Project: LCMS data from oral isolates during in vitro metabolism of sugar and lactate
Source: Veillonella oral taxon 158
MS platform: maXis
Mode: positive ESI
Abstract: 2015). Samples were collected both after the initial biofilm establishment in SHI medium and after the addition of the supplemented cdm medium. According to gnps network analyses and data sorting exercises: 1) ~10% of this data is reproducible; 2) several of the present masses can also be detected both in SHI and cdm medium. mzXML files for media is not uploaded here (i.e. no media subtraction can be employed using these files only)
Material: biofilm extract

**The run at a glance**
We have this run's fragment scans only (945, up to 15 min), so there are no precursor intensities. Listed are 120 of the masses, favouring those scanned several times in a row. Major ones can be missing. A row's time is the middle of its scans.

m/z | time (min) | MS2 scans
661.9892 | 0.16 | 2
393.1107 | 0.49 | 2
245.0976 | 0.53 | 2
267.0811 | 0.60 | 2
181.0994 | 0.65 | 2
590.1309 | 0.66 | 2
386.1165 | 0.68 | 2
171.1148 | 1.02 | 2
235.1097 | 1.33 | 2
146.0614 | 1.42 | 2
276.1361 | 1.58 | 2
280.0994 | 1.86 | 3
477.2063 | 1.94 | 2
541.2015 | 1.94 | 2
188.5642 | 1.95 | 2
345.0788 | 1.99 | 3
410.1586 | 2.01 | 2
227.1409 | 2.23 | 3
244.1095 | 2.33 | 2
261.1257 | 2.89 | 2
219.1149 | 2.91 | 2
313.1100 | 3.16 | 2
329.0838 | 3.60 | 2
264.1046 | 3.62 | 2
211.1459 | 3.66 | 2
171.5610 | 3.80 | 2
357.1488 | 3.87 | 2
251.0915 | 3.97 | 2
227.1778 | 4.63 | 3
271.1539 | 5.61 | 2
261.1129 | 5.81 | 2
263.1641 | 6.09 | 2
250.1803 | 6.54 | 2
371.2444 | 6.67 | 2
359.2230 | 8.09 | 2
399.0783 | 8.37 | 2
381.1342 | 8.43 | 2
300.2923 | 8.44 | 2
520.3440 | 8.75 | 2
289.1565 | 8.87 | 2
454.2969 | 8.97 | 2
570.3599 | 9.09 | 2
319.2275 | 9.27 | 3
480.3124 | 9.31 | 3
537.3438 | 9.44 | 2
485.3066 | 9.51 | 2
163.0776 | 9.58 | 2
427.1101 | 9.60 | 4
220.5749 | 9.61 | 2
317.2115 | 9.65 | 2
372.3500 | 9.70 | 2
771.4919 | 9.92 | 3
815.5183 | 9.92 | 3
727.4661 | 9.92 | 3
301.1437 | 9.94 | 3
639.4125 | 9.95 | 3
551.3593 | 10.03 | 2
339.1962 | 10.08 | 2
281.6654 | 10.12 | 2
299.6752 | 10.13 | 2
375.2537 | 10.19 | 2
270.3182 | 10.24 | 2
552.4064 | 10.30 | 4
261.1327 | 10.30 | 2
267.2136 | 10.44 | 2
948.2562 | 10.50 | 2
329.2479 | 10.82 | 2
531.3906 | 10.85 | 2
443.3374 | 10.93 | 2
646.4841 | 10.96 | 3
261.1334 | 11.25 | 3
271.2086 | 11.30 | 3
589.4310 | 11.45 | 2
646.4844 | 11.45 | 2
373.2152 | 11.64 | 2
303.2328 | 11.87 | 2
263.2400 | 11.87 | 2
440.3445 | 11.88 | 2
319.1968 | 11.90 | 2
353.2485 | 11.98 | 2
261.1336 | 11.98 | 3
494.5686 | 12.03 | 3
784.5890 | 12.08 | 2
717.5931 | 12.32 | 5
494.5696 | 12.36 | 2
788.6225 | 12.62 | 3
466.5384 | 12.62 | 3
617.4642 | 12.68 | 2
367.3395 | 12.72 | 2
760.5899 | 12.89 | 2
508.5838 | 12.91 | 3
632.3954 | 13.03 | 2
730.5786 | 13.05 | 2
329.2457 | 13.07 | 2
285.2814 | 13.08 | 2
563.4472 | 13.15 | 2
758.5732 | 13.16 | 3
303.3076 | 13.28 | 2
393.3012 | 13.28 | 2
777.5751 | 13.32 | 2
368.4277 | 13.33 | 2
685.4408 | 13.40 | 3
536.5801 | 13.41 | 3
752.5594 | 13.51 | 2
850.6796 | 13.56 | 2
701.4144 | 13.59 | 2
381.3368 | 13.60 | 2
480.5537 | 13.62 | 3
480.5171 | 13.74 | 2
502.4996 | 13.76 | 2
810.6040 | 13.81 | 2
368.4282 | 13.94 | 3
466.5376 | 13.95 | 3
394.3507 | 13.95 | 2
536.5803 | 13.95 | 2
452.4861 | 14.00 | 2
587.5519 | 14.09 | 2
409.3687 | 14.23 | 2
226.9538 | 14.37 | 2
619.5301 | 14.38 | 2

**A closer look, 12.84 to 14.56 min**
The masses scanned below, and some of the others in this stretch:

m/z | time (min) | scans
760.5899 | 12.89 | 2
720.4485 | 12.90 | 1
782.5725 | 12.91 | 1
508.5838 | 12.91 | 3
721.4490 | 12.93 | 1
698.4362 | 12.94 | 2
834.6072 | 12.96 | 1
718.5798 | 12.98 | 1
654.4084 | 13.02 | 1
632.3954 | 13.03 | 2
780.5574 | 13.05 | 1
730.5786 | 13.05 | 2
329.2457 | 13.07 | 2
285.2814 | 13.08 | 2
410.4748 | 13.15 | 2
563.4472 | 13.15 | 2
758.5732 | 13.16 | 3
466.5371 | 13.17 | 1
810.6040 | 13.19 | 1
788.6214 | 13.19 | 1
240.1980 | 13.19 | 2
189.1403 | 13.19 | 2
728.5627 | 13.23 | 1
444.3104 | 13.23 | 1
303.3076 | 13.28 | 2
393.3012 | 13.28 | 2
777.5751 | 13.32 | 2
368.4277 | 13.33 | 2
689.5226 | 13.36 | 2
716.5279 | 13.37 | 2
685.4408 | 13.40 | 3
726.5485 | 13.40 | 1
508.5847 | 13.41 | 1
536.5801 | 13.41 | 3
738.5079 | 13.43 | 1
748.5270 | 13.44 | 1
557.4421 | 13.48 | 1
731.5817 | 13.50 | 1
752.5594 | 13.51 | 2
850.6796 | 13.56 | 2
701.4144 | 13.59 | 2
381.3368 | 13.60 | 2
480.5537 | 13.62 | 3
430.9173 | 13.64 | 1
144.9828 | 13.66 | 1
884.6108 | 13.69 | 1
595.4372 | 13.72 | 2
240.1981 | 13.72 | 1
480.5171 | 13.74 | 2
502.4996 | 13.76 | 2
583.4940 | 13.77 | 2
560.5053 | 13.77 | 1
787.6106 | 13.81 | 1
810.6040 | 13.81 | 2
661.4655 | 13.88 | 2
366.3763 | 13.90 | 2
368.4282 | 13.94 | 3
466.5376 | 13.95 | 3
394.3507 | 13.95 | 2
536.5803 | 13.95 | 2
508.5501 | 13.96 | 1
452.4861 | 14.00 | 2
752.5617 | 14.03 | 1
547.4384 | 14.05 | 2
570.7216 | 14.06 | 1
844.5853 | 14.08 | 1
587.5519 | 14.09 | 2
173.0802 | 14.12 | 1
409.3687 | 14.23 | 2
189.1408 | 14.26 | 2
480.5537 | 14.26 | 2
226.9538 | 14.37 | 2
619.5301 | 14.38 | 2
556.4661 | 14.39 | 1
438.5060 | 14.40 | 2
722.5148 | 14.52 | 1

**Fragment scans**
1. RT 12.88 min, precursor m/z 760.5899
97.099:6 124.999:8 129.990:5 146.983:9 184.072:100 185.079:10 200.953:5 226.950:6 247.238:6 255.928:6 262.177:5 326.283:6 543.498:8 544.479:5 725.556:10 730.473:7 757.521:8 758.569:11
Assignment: Lipid PC 34:1 (C42H82NO8P, [M+H]+); chains and positions are not fixed. Estimated probability 0.96.
Peak formulas, by exact mass:
124.999 = C2H6O4P+
146.983 = C4H4O4P+
184.072 = C5H15NO4P+
185.079 = C9H13O4+
326.283 = C23H36N+
543.498 = C33H67O5+
544.479 = C32H67NO3P+

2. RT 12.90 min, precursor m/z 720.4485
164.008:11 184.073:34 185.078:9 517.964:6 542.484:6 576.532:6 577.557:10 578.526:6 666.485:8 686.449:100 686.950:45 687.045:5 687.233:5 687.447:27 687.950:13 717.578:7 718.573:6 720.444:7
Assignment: Ion formula probably C36H67NO11P+.

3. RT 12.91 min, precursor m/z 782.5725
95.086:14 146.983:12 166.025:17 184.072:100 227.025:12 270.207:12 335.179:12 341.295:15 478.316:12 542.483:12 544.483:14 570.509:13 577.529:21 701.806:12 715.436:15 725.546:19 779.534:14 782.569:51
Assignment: Appears at about the same time as scan 1, and together they fit one molecule, C42H82NO8P, as [M+H]+ there and [M+Na]+ here. So this ion is probably C42H82NNaO8P+.
Peak formulas, by exact mass:
95.086 = C7H11+
782.569 = C42H82NNaO8P+ precursor

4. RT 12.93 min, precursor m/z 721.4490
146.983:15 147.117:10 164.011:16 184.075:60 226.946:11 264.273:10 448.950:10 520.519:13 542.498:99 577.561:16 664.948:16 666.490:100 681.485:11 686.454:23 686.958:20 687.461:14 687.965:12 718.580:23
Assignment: Ion formula probably C36H67NO11P+. The selected precursor is its M+1 isotope peak.

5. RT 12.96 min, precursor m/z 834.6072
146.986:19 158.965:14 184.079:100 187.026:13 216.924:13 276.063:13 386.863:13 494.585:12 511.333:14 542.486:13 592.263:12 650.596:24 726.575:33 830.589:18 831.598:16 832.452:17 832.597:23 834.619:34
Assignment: Ion formula probably C48H85NO8P+.

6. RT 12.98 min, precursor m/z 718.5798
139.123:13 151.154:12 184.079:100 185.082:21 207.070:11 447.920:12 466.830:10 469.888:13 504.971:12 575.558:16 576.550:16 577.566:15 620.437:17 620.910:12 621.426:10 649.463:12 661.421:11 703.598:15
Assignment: Ion formula probably C40H81NO7P+. A better scan would help confirm this. Some main peaks are unassigned, so the spectrum may be mixed.

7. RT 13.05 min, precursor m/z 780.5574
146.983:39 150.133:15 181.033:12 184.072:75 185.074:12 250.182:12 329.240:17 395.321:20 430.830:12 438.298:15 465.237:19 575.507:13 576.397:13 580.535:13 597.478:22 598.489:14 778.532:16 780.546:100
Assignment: Ion formula C42H80NNaO8P+; adduct and structure open. Estimated probability 0.96. Likely class: Glycerophospholipids. This ion alone may not settle the call.
Peak formulas, by exact mass:
438.298 = C21H45NO6P+
465.237 = C23H39NaO6P+
780.546 = C42H80NNaO8P+ precursor

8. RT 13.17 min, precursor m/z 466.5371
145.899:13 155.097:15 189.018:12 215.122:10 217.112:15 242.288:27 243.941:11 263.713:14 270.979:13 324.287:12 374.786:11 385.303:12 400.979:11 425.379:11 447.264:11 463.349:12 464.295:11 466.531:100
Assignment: Ion formula probably C32H68N+. A better scan would help confirm this. Some main peaks are unassigned, so the spectrum may be mixed.

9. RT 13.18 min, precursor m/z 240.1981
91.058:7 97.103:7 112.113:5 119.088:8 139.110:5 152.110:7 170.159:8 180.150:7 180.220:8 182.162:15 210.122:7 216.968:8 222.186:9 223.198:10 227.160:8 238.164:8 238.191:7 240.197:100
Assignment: Ion formula probably C14H26NO2+. A better scan would help confirm this.

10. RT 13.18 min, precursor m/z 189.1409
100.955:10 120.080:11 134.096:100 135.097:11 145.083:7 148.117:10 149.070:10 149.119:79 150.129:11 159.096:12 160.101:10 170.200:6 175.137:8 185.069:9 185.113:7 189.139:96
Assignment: Ion C12H17N2+, likely [M+H]+ of C12H16N2; structure open. A better scan would help confirm this. Estimated probability 0.83.
Chance of each structure for C12H16N2 [M+H]+:
2-(N,2,4,6-tetramethylanilino)acetonitrile, Cc1cc(C)c(N(C)CC#N)c(C)c1, p=27%
not listed, p=73%
Peak formulas, by exact mass:
120.080 = C8H10N+
134.096 = C9H12N+
189.139 = C12H17N2+ precursor

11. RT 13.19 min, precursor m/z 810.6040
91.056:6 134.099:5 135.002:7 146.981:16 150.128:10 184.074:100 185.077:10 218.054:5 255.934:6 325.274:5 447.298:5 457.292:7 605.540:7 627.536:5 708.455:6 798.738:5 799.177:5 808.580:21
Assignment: Ion formula C44H86NNaO8P+; adduct and structure open. Estimated probability 0.96. Likely class: Glycerophospholipids. This ion alone may not settle the call.
Peak formulas, by exact mass:
91.056 = C7H7+
146.981 = C2H5NaO4P+
150.128 = C10H16N+
218.054 = C6H14NNaO4P+
457.292 = C21H46O8P+

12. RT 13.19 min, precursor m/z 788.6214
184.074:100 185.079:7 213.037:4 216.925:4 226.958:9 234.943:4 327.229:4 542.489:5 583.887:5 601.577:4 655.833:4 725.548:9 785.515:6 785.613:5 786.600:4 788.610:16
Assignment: Ion C44H87NO8P+, likely [M+H]+ of C44H86NO8P; structure open. Estimated probability 0.93.
Peak formulas, by exact mass:
725.548 = C42H78O7P+
788.610 = C44H87NO8P+ precursor

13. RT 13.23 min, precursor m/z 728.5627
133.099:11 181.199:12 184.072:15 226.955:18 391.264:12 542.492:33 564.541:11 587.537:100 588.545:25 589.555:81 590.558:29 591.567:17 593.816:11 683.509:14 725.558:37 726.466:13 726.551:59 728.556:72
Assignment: Ion formula probably C41H79NO7P+. Estimated probability 0.58.
Peak formulas, by exact mass:
184.072 = C5H15NO4P+
542.492 = C36H64NO2+
587.537 = C39H71O3+
588.545 = C35H75NO3P+
589.555 = C39H73O3+

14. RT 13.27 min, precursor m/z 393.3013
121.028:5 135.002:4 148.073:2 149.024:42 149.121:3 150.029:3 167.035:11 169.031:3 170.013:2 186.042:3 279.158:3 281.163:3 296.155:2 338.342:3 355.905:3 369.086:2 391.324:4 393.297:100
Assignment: Ion formula probably C22H42NaO4+. A better scan would help confirm this.

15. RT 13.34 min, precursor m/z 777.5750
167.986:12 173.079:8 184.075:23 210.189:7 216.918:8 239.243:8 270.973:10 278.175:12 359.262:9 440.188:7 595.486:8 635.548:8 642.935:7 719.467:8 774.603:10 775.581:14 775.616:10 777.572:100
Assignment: No annotation.

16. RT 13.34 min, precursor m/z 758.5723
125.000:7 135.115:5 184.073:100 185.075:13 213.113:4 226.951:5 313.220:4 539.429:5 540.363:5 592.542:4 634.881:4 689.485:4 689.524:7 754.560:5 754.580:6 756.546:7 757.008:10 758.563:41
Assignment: Ion C42H81NO8P+, likely [M+H]+ of C42H80NO8P; structure open. Estimated probability 0.96. Likely class: Glycerophospholipids.
Peak formulas, by exact mass:
125.000 = C2H6O4P+
135.115 = C10H15+
184.073 = C5H15NO4P+
213.113 = C11H17O4+
540.363 = C26H55NO8P+
758.563 = C42H81NO8P+ precursor

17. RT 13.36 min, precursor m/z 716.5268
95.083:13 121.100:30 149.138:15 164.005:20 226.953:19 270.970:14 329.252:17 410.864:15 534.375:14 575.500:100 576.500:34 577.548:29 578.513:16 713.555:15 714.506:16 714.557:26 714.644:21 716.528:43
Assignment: Lipid: PE 34:2 (C39H74NO8P, [M+H]+). Only the total of carbons and double bonds is known.
Peak formulas, by exact mass:
95.083 = C7H11+
121.100 = C9H13+
575.500 = C37H67O4+
578.513 = C36H68NO4+
716.528 = C39H75NO8P+ precursor

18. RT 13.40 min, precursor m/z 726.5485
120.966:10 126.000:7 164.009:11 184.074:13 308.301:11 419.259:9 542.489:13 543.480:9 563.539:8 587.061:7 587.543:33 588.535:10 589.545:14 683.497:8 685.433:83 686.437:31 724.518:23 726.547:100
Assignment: Ion formula probably C39H78NNaO7P+. This ion alone may not settle the call.

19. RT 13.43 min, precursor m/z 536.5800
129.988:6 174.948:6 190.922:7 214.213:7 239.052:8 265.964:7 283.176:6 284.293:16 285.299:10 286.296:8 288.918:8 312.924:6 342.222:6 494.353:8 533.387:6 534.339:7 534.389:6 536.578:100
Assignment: Ion formula probably C36H74NO+.

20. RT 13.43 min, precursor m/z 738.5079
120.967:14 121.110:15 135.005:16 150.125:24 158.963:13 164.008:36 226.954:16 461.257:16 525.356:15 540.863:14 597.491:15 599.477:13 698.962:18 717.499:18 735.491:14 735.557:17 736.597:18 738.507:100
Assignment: Comes out with scan 17, and the two masses fit one molecule, C39H74NO8P, as [M+H]+ there and [M+Na]+ here. A weak lead: PE 34:2, C39H74NO8P, [M+Na]+.

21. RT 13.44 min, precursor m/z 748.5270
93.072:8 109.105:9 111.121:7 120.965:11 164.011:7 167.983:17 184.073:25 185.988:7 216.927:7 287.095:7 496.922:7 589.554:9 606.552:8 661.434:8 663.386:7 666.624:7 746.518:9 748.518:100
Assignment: Level 4: C43H75NO7P+.
Peak formulas, by exact mass:
164.011 = C4H7NO4P+
184.073 = C5H15NO4P+
589.554 = C39H73O3+
748.518 = C43H75NO7P+ precursor

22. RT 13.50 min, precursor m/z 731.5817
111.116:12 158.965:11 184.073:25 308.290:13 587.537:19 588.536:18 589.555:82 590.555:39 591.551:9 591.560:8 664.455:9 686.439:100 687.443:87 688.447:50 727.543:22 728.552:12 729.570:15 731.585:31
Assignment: Ion formula probably C41H81NO7P+. The selected precursor is its M+1 isotope peak.

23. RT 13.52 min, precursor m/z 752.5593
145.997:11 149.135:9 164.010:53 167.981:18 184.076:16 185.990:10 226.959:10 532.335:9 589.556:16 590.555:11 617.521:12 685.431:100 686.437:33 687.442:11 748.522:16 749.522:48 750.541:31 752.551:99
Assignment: Ion formula C41H80NNaO7P+; adduct and structure open. This ion alone may not settle the call.

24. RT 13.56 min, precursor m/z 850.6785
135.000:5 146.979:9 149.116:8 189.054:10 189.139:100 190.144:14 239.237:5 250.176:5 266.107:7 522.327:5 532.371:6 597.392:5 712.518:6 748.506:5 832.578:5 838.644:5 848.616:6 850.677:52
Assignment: Ion formula probably C48H93NNaO9+. This ion alone may not settle the call. Some main peaks are unassigned, so the spectrum may be mixed.

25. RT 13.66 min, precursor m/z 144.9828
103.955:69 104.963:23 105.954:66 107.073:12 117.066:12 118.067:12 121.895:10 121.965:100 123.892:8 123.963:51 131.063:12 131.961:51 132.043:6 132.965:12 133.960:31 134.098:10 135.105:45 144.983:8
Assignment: Reads as inorganic or metal-containing ion. Estimated probability 0.80.

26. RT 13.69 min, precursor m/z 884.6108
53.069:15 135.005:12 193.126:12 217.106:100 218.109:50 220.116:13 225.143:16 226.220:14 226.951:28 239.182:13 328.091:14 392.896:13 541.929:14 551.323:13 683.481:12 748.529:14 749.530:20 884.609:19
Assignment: A weak lead: Hex2Cer 34:1;O2, C46H87NO13, [M+Na]+. This ion alone may not settle the call. Estimated probability 0.60.
Peak formulas, by exact mass:
135.005 = C5H4NaO3+
225.143 = C11H22NaO3+
239.182 = C18H23+
551.323 = C28H48NaO9+
884.609 = C46H87NNaO13+ precursor

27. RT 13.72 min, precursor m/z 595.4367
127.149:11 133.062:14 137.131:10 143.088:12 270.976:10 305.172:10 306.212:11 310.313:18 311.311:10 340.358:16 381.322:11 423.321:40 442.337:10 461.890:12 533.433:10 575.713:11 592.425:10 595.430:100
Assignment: By mass alone: 127.149 C9H19+.

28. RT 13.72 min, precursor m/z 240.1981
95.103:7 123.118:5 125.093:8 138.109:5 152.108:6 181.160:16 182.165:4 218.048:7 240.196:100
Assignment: Ion formula probably C14H26NO2+. A better scan would help confirm this.

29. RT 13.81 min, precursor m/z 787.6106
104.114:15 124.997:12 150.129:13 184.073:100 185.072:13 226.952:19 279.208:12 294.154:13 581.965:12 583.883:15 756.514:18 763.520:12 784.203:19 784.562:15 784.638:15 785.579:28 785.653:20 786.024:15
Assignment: Ion formula probably C44H85NO8P+. The selected precursor is its M+1 isotope peak.

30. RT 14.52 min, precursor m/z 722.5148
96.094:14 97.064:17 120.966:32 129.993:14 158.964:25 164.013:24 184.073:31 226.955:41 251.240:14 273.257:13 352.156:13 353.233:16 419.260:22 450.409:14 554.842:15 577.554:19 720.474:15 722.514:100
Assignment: The ion is best explained as C41H73NO7P+.
Peak formulas, by exact mass:
97.064 = C6H9O+
120.966 = C2H2O4P+
273.257 = C20H33+
352.156 = C21H22NO4+
577.554 = C38H73O3+
722.514 = C41H73NO7P+ precursor

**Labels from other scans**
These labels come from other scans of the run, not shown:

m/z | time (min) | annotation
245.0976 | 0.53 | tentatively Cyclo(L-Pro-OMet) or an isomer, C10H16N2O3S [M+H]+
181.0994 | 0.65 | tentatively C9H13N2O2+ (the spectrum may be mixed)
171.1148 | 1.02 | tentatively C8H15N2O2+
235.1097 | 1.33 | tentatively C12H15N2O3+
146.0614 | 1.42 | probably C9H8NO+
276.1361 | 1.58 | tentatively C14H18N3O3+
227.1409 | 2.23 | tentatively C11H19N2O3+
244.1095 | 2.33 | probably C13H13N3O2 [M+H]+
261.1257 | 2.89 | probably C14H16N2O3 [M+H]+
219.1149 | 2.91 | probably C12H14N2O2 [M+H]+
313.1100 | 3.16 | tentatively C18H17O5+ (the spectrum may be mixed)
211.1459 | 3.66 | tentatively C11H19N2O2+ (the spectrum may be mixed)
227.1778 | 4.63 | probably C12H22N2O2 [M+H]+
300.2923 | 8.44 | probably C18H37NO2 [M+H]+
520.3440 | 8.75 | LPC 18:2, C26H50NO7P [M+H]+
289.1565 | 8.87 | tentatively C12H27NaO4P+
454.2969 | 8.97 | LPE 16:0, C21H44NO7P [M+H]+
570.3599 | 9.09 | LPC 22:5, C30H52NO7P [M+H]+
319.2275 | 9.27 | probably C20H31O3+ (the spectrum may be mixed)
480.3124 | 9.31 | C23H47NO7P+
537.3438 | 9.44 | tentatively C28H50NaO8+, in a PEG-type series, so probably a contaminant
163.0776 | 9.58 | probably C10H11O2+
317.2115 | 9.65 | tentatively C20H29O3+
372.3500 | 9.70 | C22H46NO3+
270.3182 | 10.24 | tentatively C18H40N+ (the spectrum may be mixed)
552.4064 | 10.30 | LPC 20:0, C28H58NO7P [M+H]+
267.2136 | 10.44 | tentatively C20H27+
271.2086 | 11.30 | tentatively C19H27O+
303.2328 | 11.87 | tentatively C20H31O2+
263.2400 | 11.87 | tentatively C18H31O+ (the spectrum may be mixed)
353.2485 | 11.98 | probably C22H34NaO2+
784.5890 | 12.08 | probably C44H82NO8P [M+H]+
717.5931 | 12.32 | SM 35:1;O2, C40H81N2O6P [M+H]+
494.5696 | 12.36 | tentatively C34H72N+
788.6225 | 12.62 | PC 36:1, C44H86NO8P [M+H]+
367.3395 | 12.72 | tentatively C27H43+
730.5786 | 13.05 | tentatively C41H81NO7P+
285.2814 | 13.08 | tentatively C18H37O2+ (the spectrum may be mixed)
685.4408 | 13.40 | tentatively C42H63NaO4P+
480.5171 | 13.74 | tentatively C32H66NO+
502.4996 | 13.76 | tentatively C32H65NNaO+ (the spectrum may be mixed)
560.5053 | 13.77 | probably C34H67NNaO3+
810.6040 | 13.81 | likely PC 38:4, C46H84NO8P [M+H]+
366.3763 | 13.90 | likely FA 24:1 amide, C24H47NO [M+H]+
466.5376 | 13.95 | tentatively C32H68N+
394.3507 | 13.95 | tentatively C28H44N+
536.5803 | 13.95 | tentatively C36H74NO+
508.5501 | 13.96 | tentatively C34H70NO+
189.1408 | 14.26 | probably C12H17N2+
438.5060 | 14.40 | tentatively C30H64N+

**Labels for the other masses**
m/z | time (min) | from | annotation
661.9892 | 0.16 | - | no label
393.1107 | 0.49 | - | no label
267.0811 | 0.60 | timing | probably [M+Na]+ of the molecule that gives 245.0976 (tentatively Cyclo(L-Pro-OMet) or an isomer)
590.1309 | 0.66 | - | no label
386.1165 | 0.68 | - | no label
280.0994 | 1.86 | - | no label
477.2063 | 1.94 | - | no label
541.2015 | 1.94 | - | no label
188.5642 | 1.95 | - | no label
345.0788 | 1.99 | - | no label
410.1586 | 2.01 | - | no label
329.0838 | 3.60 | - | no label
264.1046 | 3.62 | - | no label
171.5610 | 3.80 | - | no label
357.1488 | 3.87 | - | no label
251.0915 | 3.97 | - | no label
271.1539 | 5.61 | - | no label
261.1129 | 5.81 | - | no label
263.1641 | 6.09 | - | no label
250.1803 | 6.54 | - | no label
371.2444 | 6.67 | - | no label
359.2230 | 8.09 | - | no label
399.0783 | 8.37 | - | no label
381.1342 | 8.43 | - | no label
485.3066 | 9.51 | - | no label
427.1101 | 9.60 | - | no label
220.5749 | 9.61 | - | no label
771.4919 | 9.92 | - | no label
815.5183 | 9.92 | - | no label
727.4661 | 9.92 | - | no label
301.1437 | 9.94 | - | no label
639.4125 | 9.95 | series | probably a PEG-type polymer or detergent, one of a series with steps of C2H4O
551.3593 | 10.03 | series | probably a PEG-type polymer or detergent, one of a series with steps of C2H4O
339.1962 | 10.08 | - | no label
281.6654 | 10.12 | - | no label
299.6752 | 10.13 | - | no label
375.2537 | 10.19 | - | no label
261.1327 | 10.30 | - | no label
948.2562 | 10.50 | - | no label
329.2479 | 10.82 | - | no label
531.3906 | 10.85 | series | probably a PEG-type polymer or detergent, one of a series with steps of C2H4O
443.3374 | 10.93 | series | probably a PEG-type polymer or detergent, one of a series with steps of C2H4O
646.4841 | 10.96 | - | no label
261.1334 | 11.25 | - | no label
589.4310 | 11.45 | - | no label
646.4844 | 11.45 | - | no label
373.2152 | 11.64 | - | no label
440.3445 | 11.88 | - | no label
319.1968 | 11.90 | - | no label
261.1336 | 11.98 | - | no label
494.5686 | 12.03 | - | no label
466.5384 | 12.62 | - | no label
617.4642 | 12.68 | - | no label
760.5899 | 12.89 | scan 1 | PC 34:1, C42H82NO8P [M+H]+
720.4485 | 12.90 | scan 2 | tentatively C36H67NO11P+
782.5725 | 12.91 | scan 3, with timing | probably [M+Na]+ of the molecule that gives 760.5899 (PC 34:1)
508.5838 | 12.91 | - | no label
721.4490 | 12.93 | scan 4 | perhaps an isotope peak of C36H67NO11P+
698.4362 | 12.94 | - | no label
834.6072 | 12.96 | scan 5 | tentatively C48H85NO8P+
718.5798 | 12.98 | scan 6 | tentatively C40H81NO7P+ (the spectrum may be mixed)
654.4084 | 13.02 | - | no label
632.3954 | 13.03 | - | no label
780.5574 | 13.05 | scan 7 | probably C42H80NNaO8P+
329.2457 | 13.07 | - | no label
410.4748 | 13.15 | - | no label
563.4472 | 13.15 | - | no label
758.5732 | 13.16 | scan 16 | probably C42H80NO8P [M+H]+
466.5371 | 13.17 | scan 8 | tentatively C32H68N+ (the spectrum may be mixed)
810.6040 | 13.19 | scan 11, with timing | probably [M+Na]+ of the molecule that gives 788.6214 (C44H86NO8P)
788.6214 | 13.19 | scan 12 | probably C44H86NO8P [M+H]+
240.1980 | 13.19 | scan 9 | tentatively C14H26NO2+
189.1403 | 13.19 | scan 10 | probably C12H16N2 [M+H]+
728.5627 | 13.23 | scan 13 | tentatively C41H79NO7P+
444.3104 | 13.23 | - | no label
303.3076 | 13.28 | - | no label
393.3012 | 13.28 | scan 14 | tentatively C22H42NaO4+
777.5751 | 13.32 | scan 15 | no label
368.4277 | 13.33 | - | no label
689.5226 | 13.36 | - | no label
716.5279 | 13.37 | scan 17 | PE 34:2, C39H74NO8P [M+H]+
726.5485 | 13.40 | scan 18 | tentatively C39H78NNaO7P+
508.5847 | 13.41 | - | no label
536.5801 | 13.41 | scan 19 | tentatively C36H74NO+
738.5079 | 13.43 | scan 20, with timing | probably [M+Na]+ of the molecule that gives 716.5279 (PE 34:2)
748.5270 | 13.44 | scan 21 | C43H75NO7P+
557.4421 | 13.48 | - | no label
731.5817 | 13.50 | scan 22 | perhaps an isotope peak of C41H81NO7P+
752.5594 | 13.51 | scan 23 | probably C41H80NNaO7P+
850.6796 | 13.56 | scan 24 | tentatively C48H93NNaO9+ (the spectrum may be mixed)
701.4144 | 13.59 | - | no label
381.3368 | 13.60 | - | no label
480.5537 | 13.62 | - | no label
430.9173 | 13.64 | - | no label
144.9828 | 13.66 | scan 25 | probably an inorganic or metal-containing ion
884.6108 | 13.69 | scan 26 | tentatively Hex2Cer 34:1;O2, C46H87NO13 [M+Na]+
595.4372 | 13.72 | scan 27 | no label
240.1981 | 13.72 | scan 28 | tentatively C14H26NO2+
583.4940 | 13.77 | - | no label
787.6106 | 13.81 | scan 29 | perhaps an isotope peak of C44H85NO8P+
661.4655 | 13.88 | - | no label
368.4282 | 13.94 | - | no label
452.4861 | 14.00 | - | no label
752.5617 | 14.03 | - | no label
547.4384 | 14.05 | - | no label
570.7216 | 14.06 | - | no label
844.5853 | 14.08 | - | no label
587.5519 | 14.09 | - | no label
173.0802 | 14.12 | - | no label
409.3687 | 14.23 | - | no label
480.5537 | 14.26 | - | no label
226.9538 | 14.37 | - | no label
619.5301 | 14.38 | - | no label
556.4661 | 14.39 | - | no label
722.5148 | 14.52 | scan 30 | C41H73NO7P+

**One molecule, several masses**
- At 0.53 min, 2 masses probably come from one molecule, tentatively Cyclo(L-Pro-OMet) or an isomer (C10H16N2O3S): 245.0976 [M+H]+ and 267.0811 [M+Na]+.
- At 12.89 min, 2 masses probably come from one molecule, PC 34:1 (C42H82NO8P): 760.5899 [M+H]+ and 782.5725 [M+Na]+.
- At 13.19 min, 2 masses probably come from one molecule, C44H86NO8P: 788.6214 [M+H]+ and 810.6040 [M+Na]+.
- At 13.37 min, 2 masses probably come from one molecule, PE 34:2 (C39H74NO8P): 716.5279 [M+H]+ and 738.5079 [M+Na]+.